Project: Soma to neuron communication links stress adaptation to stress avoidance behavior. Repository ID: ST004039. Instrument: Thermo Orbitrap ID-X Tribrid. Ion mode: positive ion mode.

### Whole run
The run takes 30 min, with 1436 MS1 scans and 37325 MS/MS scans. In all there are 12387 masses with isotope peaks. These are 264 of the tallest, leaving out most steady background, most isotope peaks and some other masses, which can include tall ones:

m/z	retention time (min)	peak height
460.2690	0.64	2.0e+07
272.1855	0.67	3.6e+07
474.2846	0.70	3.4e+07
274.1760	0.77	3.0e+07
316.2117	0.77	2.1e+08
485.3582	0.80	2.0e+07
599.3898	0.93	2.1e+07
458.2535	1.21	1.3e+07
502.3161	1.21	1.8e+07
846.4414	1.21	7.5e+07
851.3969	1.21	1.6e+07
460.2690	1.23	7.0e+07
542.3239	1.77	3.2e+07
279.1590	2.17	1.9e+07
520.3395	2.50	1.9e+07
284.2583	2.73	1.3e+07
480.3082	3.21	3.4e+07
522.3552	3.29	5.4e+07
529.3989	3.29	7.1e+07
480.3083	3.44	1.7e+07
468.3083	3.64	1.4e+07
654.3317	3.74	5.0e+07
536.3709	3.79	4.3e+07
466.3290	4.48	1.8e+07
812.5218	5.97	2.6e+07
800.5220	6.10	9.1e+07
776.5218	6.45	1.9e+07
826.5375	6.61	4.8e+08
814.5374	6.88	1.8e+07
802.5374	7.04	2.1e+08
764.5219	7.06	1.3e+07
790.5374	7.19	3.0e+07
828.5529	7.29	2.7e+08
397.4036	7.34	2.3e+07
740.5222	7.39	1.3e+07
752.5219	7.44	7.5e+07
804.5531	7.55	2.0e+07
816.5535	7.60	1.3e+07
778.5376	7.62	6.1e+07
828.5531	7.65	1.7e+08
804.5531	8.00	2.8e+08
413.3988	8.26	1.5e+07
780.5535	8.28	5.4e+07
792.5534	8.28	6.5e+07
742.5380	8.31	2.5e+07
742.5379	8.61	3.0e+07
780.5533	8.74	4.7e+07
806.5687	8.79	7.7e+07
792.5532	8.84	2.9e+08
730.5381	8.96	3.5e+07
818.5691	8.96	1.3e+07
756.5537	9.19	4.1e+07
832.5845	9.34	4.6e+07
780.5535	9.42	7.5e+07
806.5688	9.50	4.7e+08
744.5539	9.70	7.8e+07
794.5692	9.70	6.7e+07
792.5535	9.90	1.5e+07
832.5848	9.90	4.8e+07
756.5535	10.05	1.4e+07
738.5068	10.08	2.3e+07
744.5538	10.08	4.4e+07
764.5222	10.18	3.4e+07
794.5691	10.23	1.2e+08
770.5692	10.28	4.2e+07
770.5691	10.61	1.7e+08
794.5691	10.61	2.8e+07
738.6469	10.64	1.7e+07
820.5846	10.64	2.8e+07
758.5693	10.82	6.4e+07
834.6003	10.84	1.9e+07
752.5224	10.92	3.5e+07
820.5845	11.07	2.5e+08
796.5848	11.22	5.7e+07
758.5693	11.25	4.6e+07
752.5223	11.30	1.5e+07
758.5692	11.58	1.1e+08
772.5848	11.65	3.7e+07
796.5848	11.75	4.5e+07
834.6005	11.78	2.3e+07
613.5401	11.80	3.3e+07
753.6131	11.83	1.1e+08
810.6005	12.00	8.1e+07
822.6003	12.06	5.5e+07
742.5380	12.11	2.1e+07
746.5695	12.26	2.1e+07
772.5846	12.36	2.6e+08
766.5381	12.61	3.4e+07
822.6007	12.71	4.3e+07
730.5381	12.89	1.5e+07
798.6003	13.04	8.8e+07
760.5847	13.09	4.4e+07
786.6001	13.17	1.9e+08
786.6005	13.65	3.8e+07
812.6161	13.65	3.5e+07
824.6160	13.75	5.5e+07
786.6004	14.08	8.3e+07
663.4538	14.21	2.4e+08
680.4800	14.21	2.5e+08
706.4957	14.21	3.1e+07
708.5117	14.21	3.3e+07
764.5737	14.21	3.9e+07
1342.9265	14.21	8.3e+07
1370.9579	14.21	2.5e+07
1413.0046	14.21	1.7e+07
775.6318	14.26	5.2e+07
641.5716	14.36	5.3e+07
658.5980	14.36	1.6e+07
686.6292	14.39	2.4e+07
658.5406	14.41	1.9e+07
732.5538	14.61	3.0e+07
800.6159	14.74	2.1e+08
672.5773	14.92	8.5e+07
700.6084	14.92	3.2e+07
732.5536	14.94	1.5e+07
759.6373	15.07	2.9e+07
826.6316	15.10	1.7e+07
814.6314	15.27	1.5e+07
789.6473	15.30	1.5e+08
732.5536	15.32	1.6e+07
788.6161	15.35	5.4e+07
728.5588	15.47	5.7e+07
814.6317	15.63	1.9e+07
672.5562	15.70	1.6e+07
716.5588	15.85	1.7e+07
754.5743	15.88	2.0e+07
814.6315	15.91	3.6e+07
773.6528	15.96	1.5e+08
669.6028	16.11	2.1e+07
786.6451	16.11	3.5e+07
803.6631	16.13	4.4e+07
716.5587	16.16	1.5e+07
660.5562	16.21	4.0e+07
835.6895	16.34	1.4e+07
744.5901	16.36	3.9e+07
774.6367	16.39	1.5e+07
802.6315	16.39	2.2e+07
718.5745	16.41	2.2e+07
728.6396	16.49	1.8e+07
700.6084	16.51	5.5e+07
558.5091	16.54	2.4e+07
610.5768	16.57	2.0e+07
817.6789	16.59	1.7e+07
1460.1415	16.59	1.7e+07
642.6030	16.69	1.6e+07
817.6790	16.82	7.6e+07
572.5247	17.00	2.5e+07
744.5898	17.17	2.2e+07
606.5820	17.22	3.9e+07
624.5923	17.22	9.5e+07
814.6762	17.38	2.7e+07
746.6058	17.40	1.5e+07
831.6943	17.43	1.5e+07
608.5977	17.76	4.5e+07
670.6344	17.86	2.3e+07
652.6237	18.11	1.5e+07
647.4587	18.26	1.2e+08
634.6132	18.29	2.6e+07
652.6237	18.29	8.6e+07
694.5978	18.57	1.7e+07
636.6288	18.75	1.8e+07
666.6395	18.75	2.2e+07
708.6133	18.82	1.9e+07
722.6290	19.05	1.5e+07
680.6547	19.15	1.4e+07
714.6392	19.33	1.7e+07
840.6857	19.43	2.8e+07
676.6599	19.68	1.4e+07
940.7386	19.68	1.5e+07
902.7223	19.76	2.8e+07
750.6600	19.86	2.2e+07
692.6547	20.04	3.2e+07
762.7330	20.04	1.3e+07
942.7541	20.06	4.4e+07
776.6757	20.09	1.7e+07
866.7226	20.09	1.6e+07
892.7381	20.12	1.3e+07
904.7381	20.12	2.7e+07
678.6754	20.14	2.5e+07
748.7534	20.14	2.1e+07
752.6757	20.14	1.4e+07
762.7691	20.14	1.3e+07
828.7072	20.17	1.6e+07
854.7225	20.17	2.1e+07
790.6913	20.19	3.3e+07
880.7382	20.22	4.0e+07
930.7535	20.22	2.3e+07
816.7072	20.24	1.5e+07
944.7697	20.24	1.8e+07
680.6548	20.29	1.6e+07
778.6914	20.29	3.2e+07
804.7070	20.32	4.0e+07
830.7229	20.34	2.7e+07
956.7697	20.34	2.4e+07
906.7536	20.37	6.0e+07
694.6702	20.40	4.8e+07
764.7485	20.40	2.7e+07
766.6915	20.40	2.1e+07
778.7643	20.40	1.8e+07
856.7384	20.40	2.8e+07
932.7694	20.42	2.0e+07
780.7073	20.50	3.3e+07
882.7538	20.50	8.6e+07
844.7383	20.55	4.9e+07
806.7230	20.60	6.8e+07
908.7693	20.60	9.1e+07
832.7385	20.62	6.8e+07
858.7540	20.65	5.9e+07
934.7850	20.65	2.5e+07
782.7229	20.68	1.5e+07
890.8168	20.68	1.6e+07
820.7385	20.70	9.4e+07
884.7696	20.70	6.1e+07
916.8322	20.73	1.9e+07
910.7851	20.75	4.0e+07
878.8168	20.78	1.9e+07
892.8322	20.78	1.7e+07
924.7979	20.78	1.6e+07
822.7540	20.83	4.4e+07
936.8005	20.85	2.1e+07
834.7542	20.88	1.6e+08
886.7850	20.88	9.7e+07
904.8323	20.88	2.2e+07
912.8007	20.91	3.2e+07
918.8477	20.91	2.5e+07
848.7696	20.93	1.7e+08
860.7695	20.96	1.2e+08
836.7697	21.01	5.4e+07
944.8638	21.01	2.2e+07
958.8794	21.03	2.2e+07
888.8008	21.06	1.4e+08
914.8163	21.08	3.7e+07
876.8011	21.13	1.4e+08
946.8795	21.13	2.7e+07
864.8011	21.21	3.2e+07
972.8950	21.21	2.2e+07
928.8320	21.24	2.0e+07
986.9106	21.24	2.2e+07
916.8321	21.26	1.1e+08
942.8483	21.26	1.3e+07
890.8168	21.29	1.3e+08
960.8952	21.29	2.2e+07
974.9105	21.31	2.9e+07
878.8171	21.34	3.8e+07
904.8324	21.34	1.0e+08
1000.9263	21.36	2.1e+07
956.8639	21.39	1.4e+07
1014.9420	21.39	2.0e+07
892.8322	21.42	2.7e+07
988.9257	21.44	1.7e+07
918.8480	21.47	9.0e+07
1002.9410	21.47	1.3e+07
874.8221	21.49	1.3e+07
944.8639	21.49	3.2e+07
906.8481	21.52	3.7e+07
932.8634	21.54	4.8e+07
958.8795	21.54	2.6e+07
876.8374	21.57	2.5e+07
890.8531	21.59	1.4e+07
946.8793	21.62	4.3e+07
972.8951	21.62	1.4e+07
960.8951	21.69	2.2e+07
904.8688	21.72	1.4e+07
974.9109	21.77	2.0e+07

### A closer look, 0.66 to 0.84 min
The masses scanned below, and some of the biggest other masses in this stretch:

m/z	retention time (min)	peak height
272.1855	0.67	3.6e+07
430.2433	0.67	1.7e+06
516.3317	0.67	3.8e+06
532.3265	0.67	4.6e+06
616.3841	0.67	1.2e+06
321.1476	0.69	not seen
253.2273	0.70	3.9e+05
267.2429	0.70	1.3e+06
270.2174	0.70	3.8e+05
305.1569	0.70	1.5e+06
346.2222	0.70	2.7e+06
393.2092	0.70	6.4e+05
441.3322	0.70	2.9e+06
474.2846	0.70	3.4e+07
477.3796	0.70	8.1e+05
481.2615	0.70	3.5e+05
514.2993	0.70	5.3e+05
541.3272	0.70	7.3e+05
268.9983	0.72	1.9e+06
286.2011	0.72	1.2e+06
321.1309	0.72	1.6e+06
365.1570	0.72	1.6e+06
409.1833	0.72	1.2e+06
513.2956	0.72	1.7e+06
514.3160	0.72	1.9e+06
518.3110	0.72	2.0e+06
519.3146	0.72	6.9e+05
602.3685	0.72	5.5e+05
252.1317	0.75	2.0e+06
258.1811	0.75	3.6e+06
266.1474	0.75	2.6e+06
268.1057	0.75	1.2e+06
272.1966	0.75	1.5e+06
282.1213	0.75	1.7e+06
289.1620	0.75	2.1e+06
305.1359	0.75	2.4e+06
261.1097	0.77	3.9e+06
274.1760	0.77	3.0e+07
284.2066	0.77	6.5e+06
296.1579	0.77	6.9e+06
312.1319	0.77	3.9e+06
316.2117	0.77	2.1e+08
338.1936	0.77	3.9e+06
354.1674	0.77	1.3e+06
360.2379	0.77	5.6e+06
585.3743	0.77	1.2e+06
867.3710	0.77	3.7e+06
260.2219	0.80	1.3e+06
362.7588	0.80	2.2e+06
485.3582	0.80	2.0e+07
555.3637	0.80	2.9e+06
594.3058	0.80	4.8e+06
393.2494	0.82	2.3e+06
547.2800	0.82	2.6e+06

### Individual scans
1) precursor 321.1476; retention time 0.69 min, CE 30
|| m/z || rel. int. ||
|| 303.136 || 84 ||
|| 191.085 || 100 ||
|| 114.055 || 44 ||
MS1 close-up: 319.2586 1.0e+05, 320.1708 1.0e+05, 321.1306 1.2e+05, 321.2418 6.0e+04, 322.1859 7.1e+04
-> Tentative composition C13H25N2O5S+. Confidence 0.64.
Peak formulas, by exact mass:
m/z 114.055 C5H8NO2+
m/z 191.085 C7H15N2O2S+ (C6H10O3 lost)
m/z 303.136 C13H23N2O4S+ (H2O lost)

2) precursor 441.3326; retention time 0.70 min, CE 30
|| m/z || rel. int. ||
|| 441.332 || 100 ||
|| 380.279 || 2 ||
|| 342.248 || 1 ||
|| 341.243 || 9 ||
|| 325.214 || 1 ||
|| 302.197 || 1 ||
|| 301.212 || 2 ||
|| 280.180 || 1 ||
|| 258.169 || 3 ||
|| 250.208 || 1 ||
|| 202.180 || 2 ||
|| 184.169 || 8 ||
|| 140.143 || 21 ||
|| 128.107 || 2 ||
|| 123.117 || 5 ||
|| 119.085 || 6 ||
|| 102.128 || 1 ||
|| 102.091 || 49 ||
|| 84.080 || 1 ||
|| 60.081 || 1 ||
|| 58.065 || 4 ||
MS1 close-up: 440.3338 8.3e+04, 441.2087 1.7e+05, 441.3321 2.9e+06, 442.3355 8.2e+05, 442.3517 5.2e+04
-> C24H45N2O5+; most likely C24H44N2O5 as [M+H]+. No structure assigned. Confidence 0.99. Class: Piperidines.
Peak formulas, by exact mass:
m/z 58.065 C3H8N+
m/z 102.091 C5H12NO+
m/z 119.085 C9H11+
m/z 123.117 C9H15+
m/z 140.143 C9H18N+
m/z 184.169 C11H22NO+
m/z 258.169 C13H24NO4+ (C11H21NO lost)
m/z 301.212 C15H29N2O4+ (C9H16O lost)
m/z 341.243 C18H33N2O4+ (C6H12O lost)
m/z 441.332 precursor
Candidates for C24H44N2O5 [M+H]+, with the chance of each:
CC1(C)CC(OC(=O)CCC(=O)OC2CC(C)(C)N(CCO)C(C)(C)C2)CC(C)(C)N1 (in silico): 0.12
something else: 0.88

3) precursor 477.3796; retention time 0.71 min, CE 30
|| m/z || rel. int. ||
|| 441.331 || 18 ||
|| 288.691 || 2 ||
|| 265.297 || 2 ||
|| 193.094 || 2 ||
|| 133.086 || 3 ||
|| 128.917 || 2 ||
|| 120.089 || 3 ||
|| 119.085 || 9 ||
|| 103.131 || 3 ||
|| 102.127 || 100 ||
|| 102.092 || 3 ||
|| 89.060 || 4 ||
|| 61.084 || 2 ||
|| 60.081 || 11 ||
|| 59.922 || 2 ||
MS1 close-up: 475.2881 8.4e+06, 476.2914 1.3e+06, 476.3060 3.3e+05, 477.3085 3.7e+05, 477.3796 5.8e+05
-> Formula candidates: C27H49N4O3+ 0.67. The first would be C27H48N4O3 as [M+H]+. Assuming C27H49N4O3+: fragment formulas: 119.085 C9H11+, 102.127 C6H16N+, 60.081 C3H10N+.

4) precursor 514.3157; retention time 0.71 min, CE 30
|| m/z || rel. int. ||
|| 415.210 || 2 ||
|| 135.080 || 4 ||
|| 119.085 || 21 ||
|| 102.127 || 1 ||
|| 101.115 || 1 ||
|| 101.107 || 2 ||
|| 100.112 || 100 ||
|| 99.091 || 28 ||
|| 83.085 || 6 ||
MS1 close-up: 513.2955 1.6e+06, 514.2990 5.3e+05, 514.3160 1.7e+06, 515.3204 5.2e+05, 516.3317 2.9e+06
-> Tentative composition C30H44NO6+. A better scan would help confirm this. Confidence 0.79.
Peak formulas, by exact mass:
m/z 83.085 C6H11+
m/z 100.112 C6H14N+
m/z 119.085 C9H11+
m/z 135.080 C9H11O+

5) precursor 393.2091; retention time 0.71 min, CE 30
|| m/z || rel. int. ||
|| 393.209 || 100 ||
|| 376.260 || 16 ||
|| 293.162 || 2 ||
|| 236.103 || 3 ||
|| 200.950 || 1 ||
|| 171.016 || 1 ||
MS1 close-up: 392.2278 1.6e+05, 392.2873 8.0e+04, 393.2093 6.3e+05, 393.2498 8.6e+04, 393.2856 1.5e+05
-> The ion is C16H34NaO9+. Another ion of the same compound would help confirm this.

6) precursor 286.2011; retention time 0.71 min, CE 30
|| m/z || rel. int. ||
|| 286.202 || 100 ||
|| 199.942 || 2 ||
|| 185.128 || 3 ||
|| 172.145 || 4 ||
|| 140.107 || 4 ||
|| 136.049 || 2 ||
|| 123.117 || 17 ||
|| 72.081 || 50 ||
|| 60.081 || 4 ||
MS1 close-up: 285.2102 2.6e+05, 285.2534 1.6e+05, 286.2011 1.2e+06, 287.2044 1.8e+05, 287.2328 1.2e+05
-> The ion is C15H28NO4+. Confidence 1.00. Class: Fatty Acyls.
Peak formulas, by exact mass:
m/z 60.081 C3H10N+
m/z 72.081 C4H10N+
m/z 123.117 C9H15+ (C6H13NO4 lost)
m/z 140.107 C8H14NO+ (C7H14O3 lost)
m/z 286.202 precursor

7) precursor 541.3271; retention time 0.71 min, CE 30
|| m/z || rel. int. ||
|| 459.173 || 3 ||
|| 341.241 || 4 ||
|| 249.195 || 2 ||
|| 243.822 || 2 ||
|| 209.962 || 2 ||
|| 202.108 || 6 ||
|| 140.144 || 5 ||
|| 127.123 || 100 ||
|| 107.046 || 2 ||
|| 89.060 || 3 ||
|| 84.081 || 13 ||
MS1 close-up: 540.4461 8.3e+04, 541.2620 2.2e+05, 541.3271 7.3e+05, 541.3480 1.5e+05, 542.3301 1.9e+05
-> Small ions: 140.144 C9H18N+, 127.123 C7H15N2+, 84.081 C5H10N+.

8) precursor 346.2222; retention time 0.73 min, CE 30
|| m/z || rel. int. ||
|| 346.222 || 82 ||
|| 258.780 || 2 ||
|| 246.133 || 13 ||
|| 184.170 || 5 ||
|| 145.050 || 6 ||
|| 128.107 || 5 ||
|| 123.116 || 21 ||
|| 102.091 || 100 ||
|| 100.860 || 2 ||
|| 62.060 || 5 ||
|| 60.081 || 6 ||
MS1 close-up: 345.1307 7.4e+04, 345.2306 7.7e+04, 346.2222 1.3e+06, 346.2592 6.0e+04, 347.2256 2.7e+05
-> C17H32NO6+; most likely C17H31NO6 as [M+H]+. No structure assigned. Confidence 0.97.
Peak formulas, by exact mass:
m/z 60.081 C3H10N+
m/z 62.060 C2H8NO+
m/z 102.091 C5H12NO+
m/z 123.116 C9H15+
m/z 128.107 C7H14NO+
m/z 145.050 C6H9O4+
m/z 184.170 C11H22NO+ (C6H10O5 lost)
m/z 246.133 C11H20NO5+ (C6H12O lost)
m/z 346.222 precursor
Candidates for C17H31NO6 [M+H]+, with the chance of each:
CC1(C)CC(OC(=O)CCC(=O)OCCO)CC(C)(C)N1CCO (in silico): 0.16
CC1(C)CC(OCCOC(=O)CCC(=O)O)CC(C)(C)N1CCO (in silico): 0.05
something else: 0.79

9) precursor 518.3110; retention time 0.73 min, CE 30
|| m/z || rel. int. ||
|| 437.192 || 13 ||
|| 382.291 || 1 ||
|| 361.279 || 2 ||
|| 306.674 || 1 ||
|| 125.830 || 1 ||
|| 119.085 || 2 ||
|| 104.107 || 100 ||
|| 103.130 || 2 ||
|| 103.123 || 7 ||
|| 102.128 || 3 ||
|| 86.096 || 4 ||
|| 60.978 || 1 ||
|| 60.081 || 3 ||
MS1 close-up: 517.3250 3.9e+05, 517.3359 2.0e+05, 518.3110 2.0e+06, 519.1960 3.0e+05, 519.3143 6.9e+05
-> Small ions: 104.107 C5H14NO+, 103.123 C5H15N2+. Commonly read as 104.107 (choline), though other structures fit.

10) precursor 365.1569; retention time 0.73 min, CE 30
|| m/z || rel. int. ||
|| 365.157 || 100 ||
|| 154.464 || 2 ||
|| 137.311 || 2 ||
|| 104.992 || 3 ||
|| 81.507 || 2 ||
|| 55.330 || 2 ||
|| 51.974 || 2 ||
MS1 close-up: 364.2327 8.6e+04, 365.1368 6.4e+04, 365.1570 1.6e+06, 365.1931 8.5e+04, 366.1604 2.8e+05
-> Tentative composition C14H30KO8+. Another ion of the same compound would help confirm this.

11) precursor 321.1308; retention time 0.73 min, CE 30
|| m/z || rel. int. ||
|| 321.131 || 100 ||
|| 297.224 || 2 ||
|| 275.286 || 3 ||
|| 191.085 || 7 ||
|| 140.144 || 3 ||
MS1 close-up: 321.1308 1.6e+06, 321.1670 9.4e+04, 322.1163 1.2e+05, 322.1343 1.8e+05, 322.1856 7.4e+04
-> The ion is C12H26KO7+. Another ion of the same compound would help confirm this.

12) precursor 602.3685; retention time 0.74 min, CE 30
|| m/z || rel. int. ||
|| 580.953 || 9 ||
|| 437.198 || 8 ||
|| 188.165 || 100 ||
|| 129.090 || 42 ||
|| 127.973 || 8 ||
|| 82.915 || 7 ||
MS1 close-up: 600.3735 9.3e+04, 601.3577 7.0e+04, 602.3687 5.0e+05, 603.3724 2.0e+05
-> Tentative composition C34H52NO8+. Confidence 0.52.
Peak formulas, by exact mass:
m/z 129.090 C7H13O2+
m/z 188.165 C10H22NO2+

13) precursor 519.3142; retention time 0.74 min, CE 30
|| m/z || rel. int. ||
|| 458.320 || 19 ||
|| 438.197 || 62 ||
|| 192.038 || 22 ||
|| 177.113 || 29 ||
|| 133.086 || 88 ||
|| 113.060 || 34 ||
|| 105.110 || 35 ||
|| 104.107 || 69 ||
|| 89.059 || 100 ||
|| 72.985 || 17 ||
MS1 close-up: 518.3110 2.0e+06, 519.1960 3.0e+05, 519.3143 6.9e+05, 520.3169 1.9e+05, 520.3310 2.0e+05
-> Small ions: 133.086 C6H13O3+, 113.060 C6H9O2+, 104.107 C5H14NO+, 89.059 C4H9O2+. Commonly read as 133.086 (polyethylene glycol unit), 104.107 (choline), 89.059 (polyethylene glycol unit), though other structures fit.

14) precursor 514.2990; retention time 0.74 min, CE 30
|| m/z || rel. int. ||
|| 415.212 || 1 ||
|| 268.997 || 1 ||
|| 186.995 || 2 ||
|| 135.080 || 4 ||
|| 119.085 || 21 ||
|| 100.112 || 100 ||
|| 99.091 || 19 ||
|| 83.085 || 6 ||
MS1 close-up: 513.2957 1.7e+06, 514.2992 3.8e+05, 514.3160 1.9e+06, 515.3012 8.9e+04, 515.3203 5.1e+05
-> Small ions: 119.085 C9H11+, 100.112 C6H14N+, 99.091 C5H11N2+, 83.085 C6H11+. The spectrum may be mixed.

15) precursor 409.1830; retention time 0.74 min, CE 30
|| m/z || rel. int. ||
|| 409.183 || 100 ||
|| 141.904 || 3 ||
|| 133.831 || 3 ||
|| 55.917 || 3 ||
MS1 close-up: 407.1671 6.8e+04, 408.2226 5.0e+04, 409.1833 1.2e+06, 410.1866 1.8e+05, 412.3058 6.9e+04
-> The ion is C16H34KO9+. Another ion of the same compound would help confirm this.

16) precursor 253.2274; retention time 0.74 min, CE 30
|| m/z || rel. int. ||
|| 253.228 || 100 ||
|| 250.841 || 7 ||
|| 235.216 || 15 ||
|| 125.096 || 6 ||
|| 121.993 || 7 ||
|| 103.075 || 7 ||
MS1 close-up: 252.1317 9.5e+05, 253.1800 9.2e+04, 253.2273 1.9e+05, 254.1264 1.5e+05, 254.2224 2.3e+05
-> The ion is C15H29N2O+. A better scan would help confirm this.

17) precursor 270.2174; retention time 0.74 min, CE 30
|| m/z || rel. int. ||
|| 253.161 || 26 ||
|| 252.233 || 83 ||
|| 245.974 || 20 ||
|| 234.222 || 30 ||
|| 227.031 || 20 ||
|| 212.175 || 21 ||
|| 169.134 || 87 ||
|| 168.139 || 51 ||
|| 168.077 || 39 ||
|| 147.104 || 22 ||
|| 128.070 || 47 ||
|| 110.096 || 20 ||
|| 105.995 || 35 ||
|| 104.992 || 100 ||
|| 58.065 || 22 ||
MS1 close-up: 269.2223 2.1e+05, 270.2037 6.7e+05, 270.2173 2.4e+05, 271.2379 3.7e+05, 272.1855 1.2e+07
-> Small ions: 110.096 C7H12N+, 58.065 C3H8N+. The spectrum may be mixed.

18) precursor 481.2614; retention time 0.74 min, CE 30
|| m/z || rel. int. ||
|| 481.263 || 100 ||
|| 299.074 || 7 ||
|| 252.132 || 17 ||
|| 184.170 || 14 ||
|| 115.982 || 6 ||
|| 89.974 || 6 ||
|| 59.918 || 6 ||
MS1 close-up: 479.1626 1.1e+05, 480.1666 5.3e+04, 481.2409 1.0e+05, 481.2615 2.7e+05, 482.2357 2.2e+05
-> Tentative composition C20H42NaO11+. Another ion of the same compound would help confirm this.

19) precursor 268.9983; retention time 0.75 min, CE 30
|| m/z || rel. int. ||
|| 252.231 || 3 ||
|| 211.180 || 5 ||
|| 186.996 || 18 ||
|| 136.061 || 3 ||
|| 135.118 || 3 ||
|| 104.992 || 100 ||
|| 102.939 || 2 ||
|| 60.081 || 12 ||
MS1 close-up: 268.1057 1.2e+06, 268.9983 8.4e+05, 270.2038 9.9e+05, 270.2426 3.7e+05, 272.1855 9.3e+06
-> Likely salt cluster ion: C6H9O6Na4+. Confidence 0.97. The spectrum may be mixed.

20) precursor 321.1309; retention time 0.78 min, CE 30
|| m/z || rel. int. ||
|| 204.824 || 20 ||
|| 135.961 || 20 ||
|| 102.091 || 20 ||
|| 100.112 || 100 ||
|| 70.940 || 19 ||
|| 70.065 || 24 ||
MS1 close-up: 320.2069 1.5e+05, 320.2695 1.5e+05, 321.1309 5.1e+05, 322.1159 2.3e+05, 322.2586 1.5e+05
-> Small ions: 102.091 C5H12NO+, 100.112 C6H14N+, 70.065 C4H8N+. Commonly read as 70.065 (proline immonium), though other structures fit.

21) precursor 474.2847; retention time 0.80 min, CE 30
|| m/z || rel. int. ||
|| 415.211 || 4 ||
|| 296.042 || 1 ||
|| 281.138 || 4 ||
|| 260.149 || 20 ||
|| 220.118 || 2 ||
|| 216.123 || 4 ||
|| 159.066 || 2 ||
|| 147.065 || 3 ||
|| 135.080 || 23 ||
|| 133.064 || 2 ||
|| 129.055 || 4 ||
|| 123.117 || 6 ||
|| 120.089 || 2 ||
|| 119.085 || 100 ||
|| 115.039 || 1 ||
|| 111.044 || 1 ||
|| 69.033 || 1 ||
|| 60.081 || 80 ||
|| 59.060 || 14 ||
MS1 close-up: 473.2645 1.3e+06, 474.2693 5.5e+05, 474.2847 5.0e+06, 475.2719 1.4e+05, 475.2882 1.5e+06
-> Formula only (level 4): ion C27H40NO6+; adduct uncertain.
Peak formulas, by exact mass:
m/z 60.081 C3H10N+
m/z 119.085 C9H11+
m/z 123.117 C9H15+
m/z 129.055 C6H9O3+
m/z 135.080 C9H11O+
m/z 260.149 C12H22NO5+
m/z 415.211 C24H31O6+ (C3H9N lost)

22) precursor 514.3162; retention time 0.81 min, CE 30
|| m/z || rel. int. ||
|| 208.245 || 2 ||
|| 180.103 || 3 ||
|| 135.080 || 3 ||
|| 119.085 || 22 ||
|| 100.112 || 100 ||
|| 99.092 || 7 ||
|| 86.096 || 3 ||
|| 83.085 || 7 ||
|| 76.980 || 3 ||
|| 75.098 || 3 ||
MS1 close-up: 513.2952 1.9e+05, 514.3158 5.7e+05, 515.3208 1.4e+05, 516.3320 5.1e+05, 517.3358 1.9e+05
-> Tentative composition C30H44NO6+. Confidence 0.81.
Peak formulas, by exact mass:
m/z 83.085 C6H11+
m/z 100.112 C6H14N+
m/z 119.085 C9H11+

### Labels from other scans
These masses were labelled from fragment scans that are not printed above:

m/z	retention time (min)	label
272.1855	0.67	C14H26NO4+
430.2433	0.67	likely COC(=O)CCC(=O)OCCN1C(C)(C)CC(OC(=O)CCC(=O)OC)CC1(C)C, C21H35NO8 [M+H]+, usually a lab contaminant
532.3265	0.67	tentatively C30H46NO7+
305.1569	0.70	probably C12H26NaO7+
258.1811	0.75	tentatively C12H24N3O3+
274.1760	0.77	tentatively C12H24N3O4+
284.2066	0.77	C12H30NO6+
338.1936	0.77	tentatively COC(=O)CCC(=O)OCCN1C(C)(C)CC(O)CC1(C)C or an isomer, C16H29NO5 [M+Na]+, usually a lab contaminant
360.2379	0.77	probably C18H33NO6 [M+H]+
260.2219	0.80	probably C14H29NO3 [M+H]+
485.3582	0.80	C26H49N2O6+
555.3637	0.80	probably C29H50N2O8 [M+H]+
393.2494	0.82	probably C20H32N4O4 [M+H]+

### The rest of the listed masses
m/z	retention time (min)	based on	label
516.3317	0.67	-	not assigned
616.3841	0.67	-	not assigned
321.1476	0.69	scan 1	tentatively C13H25N2O5S+ (not in the survey scan, so doubtful)
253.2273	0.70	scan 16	probably C15H29N2O+
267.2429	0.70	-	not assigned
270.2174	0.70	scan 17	not assigned
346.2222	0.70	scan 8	probably C17H31NO6 [M+H]+
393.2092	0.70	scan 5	probably C16H34NaO9+
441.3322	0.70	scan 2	probably C24H44N2O5 [M+H]+
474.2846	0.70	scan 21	C27H40NO6+
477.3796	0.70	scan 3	not assigned
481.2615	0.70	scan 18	tentatively C20H42NaO11+
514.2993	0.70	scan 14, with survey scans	probably an isotope peak of 513.2956
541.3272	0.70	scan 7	not assigned
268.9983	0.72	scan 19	probably a salt cluster ion
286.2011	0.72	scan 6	C15H28NO4+
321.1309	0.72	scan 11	probably C12H26KO7+, in a PEG-type series, so probably a contaminant
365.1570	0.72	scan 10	tentatively C14H30KO8+, in a PEG-type series, so probably a contaminant
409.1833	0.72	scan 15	probably C16H34KO9+, in a PEG-type series, so probably a contaminant
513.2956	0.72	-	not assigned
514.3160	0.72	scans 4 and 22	tentatively C30H44NO6+
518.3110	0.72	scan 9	not assigned
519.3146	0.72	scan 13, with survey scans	probably an isotope peak of 518.3110
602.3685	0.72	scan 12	tentatively C34H52NO8+
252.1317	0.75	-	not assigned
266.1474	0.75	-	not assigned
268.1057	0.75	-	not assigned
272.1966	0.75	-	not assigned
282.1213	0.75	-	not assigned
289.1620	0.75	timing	probably [M+Na]+ of the molecule that gives 284.2066 (C12H26O6)
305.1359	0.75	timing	probably [M+K]+ of the molecule that gives 284.2066 (C12H26O6)
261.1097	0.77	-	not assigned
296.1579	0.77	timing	probably [M+Na]+ of the molecule that gives 274.1760 (tentatively C12H23N3O4)
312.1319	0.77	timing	probably [M+K]+ of the molecule that gives 274.1760 (tentatively C12H23N3O4)
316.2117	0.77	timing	probably [M+H]+ of the molecule that gives 338.1936 (tentatively COC(=O)CCC(=O)OCCN1C(C)(C)CC(O)CC1(C)C or an isomer), usually a lab contaminant
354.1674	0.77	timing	probably [M+K]+ of the molecule that gives 338.1936 (tentatively COC(=O)CCC(=O)OCCN1C(C)(C)CC(O)CC1(C)C or an isomer), usually a lab contaminant
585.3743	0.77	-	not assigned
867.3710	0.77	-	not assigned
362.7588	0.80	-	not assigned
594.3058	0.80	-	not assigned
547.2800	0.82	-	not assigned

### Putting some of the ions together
- At 0.77 min, 3 masses probably come from one molecule, tentatively COC(=O)CCC(=O)OCCN1C(C)(C)CC(O)CC1(C)C or an isomer (C16H29NO5), usually a lab contaminant: 338.1936 [M+Na]+, 316.2117 [M+H]+ and 354.1674 [M+K]+.
- At 0.77 min, 3 masses probably come from one molecule, C12H23N3O4: 274.1760 [M+H]+, 296.1579 [M+Na]+ and 312.1319 [M+K]+.
- At 0.77 min, 3 masses probably come from one molecule, C12H26O6: 284.2066 [M+NH4]+, 289.1620 [M+Na]+ and 305.1359 [M+K]+.